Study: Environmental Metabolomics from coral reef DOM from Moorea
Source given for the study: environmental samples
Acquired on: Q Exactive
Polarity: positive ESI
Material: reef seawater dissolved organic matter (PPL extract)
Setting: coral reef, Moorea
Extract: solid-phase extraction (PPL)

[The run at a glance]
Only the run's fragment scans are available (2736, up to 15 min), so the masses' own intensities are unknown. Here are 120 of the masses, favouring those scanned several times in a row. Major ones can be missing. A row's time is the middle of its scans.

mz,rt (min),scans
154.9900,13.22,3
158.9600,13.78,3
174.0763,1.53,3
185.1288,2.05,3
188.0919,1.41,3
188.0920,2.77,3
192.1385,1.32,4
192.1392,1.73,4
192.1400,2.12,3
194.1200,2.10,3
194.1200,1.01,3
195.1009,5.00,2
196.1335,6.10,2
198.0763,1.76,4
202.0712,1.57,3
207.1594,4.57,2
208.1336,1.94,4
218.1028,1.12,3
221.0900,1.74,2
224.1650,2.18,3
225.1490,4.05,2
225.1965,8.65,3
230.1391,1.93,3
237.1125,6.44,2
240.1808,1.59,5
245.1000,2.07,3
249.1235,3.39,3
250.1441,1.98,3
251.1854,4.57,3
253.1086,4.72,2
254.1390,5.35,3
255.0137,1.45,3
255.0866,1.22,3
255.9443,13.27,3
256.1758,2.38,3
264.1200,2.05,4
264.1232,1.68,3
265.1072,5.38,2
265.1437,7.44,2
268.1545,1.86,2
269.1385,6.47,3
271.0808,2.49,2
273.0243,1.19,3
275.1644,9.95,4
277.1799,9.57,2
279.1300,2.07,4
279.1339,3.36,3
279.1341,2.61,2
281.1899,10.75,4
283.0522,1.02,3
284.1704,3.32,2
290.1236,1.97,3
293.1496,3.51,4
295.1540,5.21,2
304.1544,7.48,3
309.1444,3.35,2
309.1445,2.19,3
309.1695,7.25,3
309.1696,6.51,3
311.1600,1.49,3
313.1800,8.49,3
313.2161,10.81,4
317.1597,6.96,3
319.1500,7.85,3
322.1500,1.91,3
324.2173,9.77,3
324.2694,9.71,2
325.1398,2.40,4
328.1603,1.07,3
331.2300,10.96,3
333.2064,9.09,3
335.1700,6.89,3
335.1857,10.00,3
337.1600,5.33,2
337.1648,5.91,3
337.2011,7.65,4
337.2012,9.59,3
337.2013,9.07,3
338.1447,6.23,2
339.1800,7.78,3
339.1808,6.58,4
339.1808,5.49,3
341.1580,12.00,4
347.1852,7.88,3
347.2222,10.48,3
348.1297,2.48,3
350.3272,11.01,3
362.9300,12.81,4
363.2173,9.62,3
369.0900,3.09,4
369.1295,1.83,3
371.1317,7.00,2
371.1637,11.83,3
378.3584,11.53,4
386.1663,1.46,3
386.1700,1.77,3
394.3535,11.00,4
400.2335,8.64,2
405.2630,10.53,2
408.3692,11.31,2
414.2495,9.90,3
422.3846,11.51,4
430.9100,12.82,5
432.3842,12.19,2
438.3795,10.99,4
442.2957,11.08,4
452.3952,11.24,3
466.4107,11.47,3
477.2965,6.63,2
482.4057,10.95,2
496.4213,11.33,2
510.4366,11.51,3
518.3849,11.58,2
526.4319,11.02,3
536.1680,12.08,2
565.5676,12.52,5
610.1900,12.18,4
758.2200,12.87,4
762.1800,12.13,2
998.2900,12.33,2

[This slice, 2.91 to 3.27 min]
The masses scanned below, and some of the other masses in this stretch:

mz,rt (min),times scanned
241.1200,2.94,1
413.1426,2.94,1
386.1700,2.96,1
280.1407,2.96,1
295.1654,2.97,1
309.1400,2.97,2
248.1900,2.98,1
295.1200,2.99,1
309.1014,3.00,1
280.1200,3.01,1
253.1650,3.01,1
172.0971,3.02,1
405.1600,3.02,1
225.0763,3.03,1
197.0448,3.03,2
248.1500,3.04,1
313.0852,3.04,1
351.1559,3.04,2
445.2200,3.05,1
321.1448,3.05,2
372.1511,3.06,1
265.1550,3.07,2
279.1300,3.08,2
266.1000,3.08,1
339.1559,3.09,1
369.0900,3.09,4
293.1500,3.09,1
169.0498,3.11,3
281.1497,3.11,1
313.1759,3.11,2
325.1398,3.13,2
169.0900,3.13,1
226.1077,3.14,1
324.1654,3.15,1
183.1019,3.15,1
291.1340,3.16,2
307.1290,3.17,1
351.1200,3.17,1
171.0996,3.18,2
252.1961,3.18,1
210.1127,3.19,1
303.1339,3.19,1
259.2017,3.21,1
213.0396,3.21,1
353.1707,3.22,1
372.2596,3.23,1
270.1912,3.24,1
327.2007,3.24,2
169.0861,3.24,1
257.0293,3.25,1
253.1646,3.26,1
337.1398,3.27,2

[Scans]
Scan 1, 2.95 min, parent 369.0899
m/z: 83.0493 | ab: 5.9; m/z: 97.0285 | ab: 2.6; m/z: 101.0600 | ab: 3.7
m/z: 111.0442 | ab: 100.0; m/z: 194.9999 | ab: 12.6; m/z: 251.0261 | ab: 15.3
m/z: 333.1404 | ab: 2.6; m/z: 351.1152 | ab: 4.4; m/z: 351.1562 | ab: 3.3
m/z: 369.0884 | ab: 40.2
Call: By mass alone: 111.0442 C6H7O2+, 83.0493 C5H7O+. Tentative formulas, best first: C20H18O5P+ 0.13.

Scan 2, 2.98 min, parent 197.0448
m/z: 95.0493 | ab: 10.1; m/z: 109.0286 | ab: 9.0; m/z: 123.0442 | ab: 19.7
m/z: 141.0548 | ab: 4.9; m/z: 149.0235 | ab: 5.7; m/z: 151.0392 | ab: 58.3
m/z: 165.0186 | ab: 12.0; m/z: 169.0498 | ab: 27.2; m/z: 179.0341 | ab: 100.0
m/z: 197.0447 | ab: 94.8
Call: Likely formula C9H8O5 ([M+H]+, ion C9H9O5+).
Fragment ions: 95.0493 C6H7O+; 109.0286 C6H5O2+; 123.0442 C7H7O2+; 141.0548 C7H9O3+; 149.0235 C8H5O3+; 151.0392 C8H7O3+; 165.0186 C8H5O4+; 169.0498 C8H9O4+; 179.0341 C9H7O4+; 197.0447 C9H9O5+ (precursor)

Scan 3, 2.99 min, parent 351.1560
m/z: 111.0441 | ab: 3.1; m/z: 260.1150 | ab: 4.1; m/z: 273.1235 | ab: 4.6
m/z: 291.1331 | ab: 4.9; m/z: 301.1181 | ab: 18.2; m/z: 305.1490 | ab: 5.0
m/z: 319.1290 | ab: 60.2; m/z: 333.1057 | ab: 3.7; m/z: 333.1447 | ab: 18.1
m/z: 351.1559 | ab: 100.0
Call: Likely formula C17H22N2O6 ([M+H]+, ion C17H23N2O6+).
Fragment ions: 111.0441 C6H7O2+; 273.1235 C15H17N2O3+; 301.1181 C16H17N2O4+; 305.1490 C16H21N2O4+; 319.1290 C16H19N2O5+; 333.1447 C17H21N2O5+; 351.1559 C17H23N2O6+ (precursor)

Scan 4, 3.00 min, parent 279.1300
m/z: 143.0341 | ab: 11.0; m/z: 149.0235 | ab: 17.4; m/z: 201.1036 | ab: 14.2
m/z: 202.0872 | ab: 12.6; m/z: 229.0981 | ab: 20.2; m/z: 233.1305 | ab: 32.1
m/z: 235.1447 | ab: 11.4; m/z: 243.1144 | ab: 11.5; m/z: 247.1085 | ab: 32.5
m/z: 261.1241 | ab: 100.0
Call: By mass alone: 143.0341 C6H7O4+.

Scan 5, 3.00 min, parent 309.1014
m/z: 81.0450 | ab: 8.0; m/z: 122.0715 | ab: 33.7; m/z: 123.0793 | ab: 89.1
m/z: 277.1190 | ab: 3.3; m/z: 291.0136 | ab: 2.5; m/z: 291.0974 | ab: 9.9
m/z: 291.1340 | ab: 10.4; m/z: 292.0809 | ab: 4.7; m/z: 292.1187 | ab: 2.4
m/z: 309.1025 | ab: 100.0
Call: Tentative composition C13H17N4O3S+.
Possible structures (probability): 0.30 cycotiamine, CC(=C1CCOC(=O)S1)N(C=O)Cc1cnc(C)nc1N as [M+H]+; 0.06 Cc1ncc(C[n+]2csc(CCOC(=O)O)c2C)c(N)n1 as [M]+ (in silico); 0.64 other
Fragment ions: 81.0450 C4H5N2+; 122.0715 C6H8N3+; 123.0793 C6H9N3+•; 309.1025 C13H17N4O3S+ (precursor)

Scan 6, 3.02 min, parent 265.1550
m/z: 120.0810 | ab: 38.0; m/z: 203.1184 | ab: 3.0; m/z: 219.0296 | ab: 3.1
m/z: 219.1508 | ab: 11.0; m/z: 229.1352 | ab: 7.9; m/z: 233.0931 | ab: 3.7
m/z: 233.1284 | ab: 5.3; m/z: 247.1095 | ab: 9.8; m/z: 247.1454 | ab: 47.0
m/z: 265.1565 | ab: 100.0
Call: Likely formula C14H20N2O3 ([M+H]+, ion C14H21N2O3+).

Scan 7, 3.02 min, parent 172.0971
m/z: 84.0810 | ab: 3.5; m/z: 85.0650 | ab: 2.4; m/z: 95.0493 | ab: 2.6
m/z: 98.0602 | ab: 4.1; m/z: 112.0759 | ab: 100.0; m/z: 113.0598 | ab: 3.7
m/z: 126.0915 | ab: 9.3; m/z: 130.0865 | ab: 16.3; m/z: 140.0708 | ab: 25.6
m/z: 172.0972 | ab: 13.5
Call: Ion formula C8H14NO3+; adduct and structure open.
Fragment ions: 98.0602 C5H8NO+; 112.0759 C6H10NO+; 126.0915 C7H12NO+; 130.0865 C6H12NO2+; 140.0708 C7H10NO2+; 172.0972 C8H14NO3+ (precursor)

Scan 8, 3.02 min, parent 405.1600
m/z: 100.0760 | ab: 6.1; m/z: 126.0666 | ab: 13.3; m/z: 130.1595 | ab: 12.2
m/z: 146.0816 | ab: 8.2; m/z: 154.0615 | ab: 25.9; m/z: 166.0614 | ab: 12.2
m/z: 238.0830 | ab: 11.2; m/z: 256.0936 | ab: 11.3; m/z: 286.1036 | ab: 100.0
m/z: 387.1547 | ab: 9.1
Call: By mass alone: 154.0615 C6H8N3O2+, 146.0816 C6H12NO3+, 130.1595 C8H20N+, 126.0666 C5H8N3O+, 100.0760 C5H10NO+. Tentative formulas, best first: C19H25N4O4S+ 0.16.

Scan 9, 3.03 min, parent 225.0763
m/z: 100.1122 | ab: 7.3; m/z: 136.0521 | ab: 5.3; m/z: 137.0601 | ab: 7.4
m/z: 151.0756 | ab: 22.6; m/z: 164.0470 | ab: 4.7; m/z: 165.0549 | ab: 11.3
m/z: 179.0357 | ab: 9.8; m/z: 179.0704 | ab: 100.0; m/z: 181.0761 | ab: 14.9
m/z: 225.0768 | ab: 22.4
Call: Likely formula C11H12O5 ([M+H]+, ion C11H13O5+).
Fragment ions: 137.0601 C8H9O2+; 151.0756 C9H11O2+; 165.0549 C9H9O3+; 179.0704 C10H11O3+; 225.0768 C11H13O5+ (precursor)

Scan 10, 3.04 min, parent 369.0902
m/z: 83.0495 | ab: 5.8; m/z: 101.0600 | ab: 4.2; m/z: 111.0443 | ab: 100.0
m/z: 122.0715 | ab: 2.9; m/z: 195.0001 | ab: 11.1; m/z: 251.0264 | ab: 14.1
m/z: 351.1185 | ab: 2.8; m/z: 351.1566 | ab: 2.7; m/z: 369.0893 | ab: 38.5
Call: By mass alone: 111.0443 C6H7O2+, 83.0495 C5H7O+.

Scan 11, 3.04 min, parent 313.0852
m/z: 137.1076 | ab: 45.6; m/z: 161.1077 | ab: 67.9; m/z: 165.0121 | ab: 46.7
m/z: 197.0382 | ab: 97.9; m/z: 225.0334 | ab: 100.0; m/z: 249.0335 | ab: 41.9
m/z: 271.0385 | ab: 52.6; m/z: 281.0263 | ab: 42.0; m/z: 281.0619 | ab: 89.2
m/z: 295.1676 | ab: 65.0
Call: Likely calcium adduct ion: CaC7H21N4O5S+.

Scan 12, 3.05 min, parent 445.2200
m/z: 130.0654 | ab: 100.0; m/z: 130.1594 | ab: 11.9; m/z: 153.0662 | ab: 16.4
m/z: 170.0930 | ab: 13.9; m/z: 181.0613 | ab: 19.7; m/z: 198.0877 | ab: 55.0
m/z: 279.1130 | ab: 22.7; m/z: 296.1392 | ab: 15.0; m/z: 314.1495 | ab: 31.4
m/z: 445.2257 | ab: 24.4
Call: By mass alone: 170.0930 C7H12N3O2+, 153.0662 C7H9N2O2+, 130.1594 C8H20N+, 130.0654 C9H8N+. Possible markers: 130.0654 (indole methylene). Tentative formulas, best first: C21H29N6O5+ 0.31.

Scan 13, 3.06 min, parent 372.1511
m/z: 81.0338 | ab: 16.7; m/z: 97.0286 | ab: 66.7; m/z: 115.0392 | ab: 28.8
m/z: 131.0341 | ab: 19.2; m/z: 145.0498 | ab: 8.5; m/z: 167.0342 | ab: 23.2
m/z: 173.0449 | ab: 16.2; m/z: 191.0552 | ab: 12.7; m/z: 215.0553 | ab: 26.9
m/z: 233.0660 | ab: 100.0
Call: By mass alone: 145.0498 C6H9O4+, 131.0341 C5H7O4+, 115.0392 C5H7O3+, 97.0286 C5H5O2+, 81.0338 C5H5O+.

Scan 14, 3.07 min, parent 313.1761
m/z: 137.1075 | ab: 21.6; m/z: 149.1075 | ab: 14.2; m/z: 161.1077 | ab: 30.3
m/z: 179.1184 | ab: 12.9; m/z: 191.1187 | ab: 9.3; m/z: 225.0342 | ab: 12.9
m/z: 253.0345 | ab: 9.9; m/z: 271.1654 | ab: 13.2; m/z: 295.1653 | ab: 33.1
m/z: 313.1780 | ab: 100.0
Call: Likely formula C15H24N2O5 ([M+H]+, ion C15H25N2O5+). This scan alone may not settle the call.
Fragment ions: 137.1075 C8H13N2+; 149.1075 C9H13N2+; 161.1077 C10H13N2+; 179.1184 C10H15N2O+; 191.1187 C11H15N2O+; 271.1654 C13H23N2O4+; 295.1653 C15H23N2O4+; 313.1780 C15H25N2O5+ (precursor)

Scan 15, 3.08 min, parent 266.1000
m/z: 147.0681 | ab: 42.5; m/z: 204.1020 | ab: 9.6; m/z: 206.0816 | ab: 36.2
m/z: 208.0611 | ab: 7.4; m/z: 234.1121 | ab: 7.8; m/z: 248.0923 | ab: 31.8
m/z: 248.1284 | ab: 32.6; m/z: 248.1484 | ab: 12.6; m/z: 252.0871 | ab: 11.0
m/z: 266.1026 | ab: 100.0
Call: Unknown.

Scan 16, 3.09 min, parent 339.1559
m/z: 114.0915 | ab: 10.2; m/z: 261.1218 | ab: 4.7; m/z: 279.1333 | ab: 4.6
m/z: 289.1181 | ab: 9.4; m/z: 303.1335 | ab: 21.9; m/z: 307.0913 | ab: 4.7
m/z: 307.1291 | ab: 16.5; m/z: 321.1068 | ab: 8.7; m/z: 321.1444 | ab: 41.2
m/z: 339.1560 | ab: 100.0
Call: Ion formula C16H23N2O6+; adduct and structure open. This scan alone may not settle the call.
Possible structures for C16H22N2O6 [M+H]+ (probability): 0.11 Pyriferine b, C=C1CCC(OC)C(=O)C1=C(O)C1(C)NC(=O)CCC(N)C(=O)O1; 0.89 other
Fragment ions: 114.0915 C6H12NO+; 289.1181 C15H17N2O4+; 303.1335 C16H19N2O4+; 307.1291 C15H19N2O5+; 321.1444 C16H21N2O5+; 339.1560 C16H23N2O6+ (precursor)

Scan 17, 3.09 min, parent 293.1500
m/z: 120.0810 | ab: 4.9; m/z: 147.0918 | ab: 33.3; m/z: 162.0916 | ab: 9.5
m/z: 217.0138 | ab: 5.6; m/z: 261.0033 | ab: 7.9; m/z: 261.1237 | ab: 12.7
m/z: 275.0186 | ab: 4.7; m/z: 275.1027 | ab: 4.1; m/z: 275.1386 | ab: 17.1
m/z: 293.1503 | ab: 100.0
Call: Tentative composition C15H21N2O4+.
Fragment ions: 120.0810 C8H10N+; 147.0918 C9H11N2+; 162.0916 C10H12NO+; 261.1237 C14H17N2O3+; 275.1386 C15H19N2O3+; 293.1503 C15H21N2O4+ (precursor)

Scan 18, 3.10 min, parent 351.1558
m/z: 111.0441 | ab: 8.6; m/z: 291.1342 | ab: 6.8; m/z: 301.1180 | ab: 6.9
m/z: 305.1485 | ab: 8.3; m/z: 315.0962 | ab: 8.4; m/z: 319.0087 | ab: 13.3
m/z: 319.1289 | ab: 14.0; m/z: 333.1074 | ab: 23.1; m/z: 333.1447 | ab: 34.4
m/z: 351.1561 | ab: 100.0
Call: Ion formula C17H23N2O6+; adduct and structure open.

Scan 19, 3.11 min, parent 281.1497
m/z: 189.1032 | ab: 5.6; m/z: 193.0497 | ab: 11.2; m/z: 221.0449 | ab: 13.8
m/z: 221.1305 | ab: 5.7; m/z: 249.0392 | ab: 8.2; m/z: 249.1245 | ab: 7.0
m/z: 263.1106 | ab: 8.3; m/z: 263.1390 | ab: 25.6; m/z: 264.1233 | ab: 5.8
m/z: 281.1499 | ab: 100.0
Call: Ion formula C14H21N2O4+; adduct and structure open.
Fragment ions: 189.1032 C11H13N2O+; 193.0497 C10H9O4+; 249.1245 C13H17N2O3+; 263.1390 C14H19N2O3+; 264.1233 C14H18NO4+; 281.1499 C14H21N2O4+ (precursor)

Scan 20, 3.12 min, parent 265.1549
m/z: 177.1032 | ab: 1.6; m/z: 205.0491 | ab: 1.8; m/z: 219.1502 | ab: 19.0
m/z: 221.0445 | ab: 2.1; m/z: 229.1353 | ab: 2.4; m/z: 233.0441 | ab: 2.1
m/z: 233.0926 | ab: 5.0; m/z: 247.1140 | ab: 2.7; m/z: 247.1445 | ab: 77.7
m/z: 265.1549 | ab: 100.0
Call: Ion formula C14H21N2O3+; adduct and structure open.
Possible structures for C14H20N2O3 [M+H]+ (probability): 0.05 CC(C)C(NC(=O)CNCc1ccccc1)C(=O)O; 0.04 Phenylalanylvaline, CC(C)C(NC(=O)C(N)Cc1ccccc1)C(=O)O; 0.04 Valylphenylalanine, CC(C)C(N)C(=O)NC(Cc1ccccc1)C(=O)O; 0.87 other
Fragment ions: 219.1502 C13H19N2O+; 247.1445 C14H19N2O2+; 265.1549 C14H21N2O3+ (precursor)

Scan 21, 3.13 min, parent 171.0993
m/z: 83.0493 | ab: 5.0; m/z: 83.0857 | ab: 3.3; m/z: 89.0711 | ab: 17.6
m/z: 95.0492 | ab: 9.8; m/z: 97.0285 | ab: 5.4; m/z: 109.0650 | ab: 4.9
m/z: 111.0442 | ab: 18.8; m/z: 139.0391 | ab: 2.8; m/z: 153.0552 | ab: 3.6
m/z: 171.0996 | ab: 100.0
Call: Ion formula C7H16NaO3+; adduct and structure open. This ion alone may not settle the call.

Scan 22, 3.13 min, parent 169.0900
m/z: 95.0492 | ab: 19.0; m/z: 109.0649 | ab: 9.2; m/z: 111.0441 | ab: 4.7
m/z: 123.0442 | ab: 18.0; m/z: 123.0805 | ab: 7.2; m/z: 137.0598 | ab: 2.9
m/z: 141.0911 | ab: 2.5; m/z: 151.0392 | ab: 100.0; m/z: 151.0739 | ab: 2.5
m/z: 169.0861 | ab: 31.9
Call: Unknown.

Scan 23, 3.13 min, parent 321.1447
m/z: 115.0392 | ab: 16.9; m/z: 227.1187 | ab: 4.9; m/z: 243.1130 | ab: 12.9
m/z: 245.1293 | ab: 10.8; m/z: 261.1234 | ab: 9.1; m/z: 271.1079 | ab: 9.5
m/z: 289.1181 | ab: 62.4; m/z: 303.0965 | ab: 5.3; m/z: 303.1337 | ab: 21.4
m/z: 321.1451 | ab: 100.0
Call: Ion formula C16H21N2O5+; adduct and structure open.
Fragment ions: 115.0392 C5H7O3+; 227.1187 C14H15N2O+; 243.1130 C14H15N2O2+; 245.1293 C14H17N2O2+; 261.1234 C14H17N2O3+; 271.1079 C15H15N2O3+; 289.1181 C15H17N2O4+; 303.1337 C16H19N2O4+; 321.1451 C16H21N2O5+ (precursor)

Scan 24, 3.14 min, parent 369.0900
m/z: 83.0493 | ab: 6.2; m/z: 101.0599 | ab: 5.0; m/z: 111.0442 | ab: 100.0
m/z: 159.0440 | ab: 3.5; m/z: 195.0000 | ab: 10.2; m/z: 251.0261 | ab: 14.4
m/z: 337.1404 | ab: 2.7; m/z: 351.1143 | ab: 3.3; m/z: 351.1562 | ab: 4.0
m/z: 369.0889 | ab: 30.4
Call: By mass alone: 111.0442 C6H7O2+, 83.0493 C5H7O+. Tentative formulas, best first: C20H18O5P+ 0.13.

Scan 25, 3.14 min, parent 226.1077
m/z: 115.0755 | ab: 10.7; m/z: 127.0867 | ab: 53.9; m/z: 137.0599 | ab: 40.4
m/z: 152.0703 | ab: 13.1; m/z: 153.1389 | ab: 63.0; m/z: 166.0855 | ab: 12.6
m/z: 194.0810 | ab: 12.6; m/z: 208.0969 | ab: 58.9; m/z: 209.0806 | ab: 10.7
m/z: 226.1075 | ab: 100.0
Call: Tentative composition C11H16NO4+. This scan alone may not settle the call.

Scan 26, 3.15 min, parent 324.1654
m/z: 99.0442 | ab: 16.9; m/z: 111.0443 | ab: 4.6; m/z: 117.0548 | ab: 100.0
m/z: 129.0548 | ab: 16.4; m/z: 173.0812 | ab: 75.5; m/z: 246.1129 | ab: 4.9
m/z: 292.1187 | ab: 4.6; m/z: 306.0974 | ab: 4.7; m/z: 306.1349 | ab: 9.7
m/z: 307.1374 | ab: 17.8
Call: Likely formula C13H22O8 ([M+NH4]+, ion C13H26NO8+).
Fragment ions: 99.0442 C5H7O2+; 111.0443 C6H7O2+; 117.0548 C5H9O3+; 129.0548 C6H9O3+; 173.0812 C8H13O4+

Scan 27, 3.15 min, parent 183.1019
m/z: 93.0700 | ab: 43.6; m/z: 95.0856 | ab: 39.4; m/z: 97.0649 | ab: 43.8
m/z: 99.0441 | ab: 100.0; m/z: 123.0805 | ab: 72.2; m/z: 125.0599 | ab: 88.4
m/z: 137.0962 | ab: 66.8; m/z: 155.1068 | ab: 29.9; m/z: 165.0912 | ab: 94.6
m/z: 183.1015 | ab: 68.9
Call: Ion formula C10H15O3+; adduct and structure open.
Fragment ions: 93.0700 C7H9+; 95.0856 C7H11+; 97.0649 C6H9O+; 99.0441 C5H7O2+; 123.0805 C8H11O+; 125.0599 C7H9O2+; 137.0962 C9H13O+; 155.1068 C9H15O2+; 165.0912 C10H13O2+; 183.1015 C10H15O3+ (precursor)

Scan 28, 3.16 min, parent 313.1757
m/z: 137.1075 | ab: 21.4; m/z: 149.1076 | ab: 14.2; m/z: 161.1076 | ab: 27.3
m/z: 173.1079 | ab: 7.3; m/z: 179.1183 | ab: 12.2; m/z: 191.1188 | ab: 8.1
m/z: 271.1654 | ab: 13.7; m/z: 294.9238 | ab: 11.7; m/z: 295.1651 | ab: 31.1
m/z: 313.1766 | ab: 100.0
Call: Likely formula C15H24N2O5 ([M+H]+, ion C15H25N2O5+). This scan alone may not settle the call.
Fragment ions: 137.1075 C8H13N2+; 149.1076 C9H13N2+; 161.1076 C10H13N2+; 179.1183 C10H15N2O+; 191.1188 C11H15N2O+; 271.1654 C13H23N2O4+; 295.1651 C15H23N2O4+; 313.1766 C15H25N2O5+ (precursor)

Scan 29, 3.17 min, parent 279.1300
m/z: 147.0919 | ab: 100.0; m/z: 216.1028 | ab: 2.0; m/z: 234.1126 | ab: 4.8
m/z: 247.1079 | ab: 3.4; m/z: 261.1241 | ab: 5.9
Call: Tentative formulas, best first: C9H19N4O6+ 0.70. If right, neutral C9H18N4O6, [M+H]+.

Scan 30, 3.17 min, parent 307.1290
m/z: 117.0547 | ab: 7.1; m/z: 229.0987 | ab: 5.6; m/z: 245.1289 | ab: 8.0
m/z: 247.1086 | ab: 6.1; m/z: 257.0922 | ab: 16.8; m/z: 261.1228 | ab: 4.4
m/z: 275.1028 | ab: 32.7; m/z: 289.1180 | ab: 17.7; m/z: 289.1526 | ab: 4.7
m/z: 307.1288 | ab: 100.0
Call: Ion formula C15H19N2O5+; adduct and structure open.
Fragment ions: 117.0547 C5H9O3+; 245.1289 C14H17N2O2+; 247.1086 C13H15N2O3+; 257.0922 C14H13N2O3+; 261.1228 C14H17N2O3+; 275.1028 C14H15N2O4+; 289.1180 C15H17N2O4+; 307.1288 C15H19N2O5+ (precursor)

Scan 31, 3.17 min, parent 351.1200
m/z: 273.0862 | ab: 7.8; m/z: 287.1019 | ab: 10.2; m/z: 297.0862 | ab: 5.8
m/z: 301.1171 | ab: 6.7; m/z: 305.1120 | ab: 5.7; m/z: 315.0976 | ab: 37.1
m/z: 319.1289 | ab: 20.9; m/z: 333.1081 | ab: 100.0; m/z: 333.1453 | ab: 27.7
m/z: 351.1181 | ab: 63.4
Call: Ion formula C16H19N2O7+; adduct and structure open.
Fragment ions: 315.0976 C16H15N2O5+; 333.1081 C16H17N2O6+; 351.1181 C16H19N2O7+ (precursor)

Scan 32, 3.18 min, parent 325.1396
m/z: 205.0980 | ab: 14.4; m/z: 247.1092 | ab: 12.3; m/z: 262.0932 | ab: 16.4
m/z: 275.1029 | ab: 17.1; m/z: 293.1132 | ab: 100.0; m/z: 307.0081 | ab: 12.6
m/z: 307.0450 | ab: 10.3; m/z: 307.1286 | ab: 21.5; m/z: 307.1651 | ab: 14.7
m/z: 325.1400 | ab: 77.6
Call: Tentative composition C15H21N2O6+.
Fragment ions: 205.0980 C11H13N2O2+; 275.1029 C14H15N2O4+; 293.1132 C14H17N2O5+; 307.1286 C15H19N2O5+; 325.1400 C15H21N2O6+ (precursor)

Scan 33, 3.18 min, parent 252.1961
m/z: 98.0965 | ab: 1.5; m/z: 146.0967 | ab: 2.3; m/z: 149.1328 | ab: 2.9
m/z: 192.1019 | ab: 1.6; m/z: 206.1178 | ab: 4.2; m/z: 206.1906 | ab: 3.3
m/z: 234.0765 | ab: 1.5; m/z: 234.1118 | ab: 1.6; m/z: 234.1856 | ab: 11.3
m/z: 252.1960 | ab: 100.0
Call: Ion formula C15H26NO2+; adduct and structure open.
Fragment ions: 98.0965 C6H12N+; 149.1328 C11H17+; 206.1906 C14H24N+; 234.1856 C15H24NO+; 252.1960 C15H26NO2+ (precursor)

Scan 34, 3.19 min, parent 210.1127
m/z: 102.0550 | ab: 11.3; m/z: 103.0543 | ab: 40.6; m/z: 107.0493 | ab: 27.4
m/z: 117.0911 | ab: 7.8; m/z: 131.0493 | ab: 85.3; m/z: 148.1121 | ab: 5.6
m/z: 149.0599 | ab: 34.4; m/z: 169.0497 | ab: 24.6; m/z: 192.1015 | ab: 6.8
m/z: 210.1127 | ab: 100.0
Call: Likely formula C11H15NO3 ([M+H]+, ion C11H16NO3+).
Fragment ions: 102.0550 C4H8NO2+; 103.0543 C8H7+; 107.0493 C7H7O+; 117.0911 C6H13O2+; 131.0493 C9H7O+; 148.1121 C10H14N+; 149.0599 C9H9O2+; 192.1015 C11H14NO2+; 210.1127 C11H16NO3+ (precursor)

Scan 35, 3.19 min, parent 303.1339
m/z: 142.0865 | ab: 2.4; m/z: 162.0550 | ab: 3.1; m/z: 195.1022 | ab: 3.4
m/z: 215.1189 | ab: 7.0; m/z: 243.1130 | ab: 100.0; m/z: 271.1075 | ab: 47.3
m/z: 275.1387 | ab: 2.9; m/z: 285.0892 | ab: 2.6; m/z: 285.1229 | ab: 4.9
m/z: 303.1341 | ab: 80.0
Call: Ion formula C16H19N2O4+; adduct and structure open.
Fragment ions: 215.1189 C13H15N2O+; 243.1130 C14H15N2O2+; 271.1075 C15H15N2O3+; 285.1229 C16H17N2O3+; 303.1341 C16H19N2O4+ (precursor)

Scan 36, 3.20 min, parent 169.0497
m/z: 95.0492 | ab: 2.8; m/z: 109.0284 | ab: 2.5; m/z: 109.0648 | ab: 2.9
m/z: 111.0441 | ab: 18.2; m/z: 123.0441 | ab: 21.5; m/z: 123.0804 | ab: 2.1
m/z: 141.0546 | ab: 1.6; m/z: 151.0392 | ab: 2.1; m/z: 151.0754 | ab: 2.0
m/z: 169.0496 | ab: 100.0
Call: Ion formula C8H9O4+; adduct and structure open.
Fragment ions: 95.0492 C6H7O+; 109.0284 C6H5O2+; 111.0441 C6H7O2+; 123.0441 C7H7O2+; 141.0546 C7H9O3+; 151.0392 C8H7O3+; 169.0496 C8H9O4+ (precursor)

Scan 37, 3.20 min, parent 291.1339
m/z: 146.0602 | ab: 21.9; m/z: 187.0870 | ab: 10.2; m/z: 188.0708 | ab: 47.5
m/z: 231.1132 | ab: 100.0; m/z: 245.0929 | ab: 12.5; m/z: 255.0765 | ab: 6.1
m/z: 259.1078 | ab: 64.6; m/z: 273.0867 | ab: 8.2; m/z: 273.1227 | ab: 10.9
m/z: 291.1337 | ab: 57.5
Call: Ion formula C15H19N2O4+; adduct and structure open.
Fragment ions: 146.0602 C9H8NO+; 187.0870 C11H11N2O+; 188.0708 C11H10NO2+; 231.1132 C13H15N2O2+; 245.0929 C13H13N2O3+; 259.1078 C14H15N2O3+; 273.1227 C15H17N2O3+; 291.1337 C15H19N2O4+ (precursor)

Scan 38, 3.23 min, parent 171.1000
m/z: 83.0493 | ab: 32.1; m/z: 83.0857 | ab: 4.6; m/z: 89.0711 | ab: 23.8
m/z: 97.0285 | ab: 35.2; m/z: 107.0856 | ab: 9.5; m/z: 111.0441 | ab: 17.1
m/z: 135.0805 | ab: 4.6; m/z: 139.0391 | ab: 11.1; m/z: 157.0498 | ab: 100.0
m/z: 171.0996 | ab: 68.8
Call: By mass alone: 111.0441 C6H7O2+, 107.0856 C8H11+, 97.0285 C5H5O2+, 83.0493 C5H7O+.

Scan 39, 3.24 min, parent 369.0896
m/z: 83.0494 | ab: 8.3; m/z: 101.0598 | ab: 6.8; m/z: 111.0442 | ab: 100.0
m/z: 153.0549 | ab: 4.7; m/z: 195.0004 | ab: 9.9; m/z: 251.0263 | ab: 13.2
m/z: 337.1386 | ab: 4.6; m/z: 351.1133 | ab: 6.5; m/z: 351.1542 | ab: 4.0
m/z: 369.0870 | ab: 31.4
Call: By mass alone: 111.0442 C6H7O2+, 101.0598 C5H9O2+, 83.0494 C5H7O+. Tentative formulas, best first: C20H18O5P+ 0.47.

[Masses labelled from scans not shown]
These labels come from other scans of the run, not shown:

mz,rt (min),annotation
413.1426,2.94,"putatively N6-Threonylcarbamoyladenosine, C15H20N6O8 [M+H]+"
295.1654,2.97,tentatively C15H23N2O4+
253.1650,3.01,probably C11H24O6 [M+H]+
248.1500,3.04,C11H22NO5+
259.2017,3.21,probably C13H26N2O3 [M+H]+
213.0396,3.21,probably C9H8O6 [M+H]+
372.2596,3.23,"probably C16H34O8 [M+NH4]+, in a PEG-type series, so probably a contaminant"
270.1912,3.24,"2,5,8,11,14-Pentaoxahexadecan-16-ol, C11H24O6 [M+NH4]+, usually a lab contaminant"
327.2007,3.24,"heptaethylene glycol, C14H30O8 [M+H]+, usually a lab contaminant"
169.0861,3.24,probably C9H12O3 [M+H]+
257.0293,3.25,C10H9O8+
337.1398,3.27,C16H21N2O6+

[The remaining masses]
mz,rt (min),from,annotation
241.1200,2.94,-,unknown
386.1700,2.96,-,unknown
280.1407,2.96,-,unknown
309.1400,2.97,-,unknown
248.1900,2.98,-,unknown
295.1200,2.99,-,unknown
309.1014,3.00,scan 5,tentatively C13H17N4O3S+
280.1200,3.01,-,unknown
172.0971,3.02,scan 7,C8H14NO3+
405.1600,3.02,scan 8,unknown
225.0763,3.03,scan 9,probably C11H12O5 [M+H]+
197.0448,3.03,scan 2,probably C9H8O5 [M+H]+
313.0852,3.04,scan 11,probably a calcium adduct ion
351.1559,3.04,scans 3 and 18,probably C17H22N2O6 [M+H]+
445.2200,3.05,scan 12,unknown
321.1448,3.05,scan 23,C16H21N2O5+
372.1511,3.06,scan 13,unknown
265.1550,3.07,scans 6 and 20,probably C14H20N2O3 [M+H]+
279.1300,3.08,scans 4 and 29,unknown
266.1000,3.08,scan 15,unknown
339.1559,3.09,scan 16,probably C16H23N2O6+
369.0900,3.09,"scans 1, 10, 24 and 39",unknown
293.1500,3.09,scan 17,tentatively C15H21N2O4+
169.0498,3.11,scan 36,C8H9O4+
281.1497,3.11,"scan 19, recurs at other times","C14H21N2O4+ (perhaps background, or a peak's tail)"
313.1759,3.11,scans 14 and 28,probably C15H24N2O5 [M+H]+
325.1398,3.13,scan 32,tentatively C15H21N2O6+
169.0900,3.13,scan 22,unknown
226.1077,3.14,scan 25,tentatively C11H16NO4+
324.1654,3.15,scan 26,probably C13H22O8 [M+NH4]+
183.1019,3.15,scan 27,C10H15O3+
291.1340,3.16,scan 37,C15H19N2O4+
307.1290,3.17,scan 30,C15H19N2O5+
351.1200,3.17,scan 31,C16H19N2O7+
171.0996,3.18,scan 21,probably C7H16NaO3+
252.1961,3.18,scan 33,C15H26NO2+
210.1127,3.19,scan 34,probably C11H15NO3 [M+H]+
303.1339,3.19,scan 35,C16H19N2O4+
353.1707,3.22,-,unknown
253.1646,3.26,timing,"probably [M+H]+ of the molecule that gives 270.1912 (2,5,8,11,14-Pentaoxahexadecan-16-ol), usually a lab contaminant"

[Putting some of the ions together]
- At 3.24 min, 2 masses probably come from one molecule, 2,5,8,11,14-Pentaoxahexadecan-16-ol (C11H24O6), usually a lab contaminant: 270.1912 [M+NH4]+ and 253.1646 [M+H]+.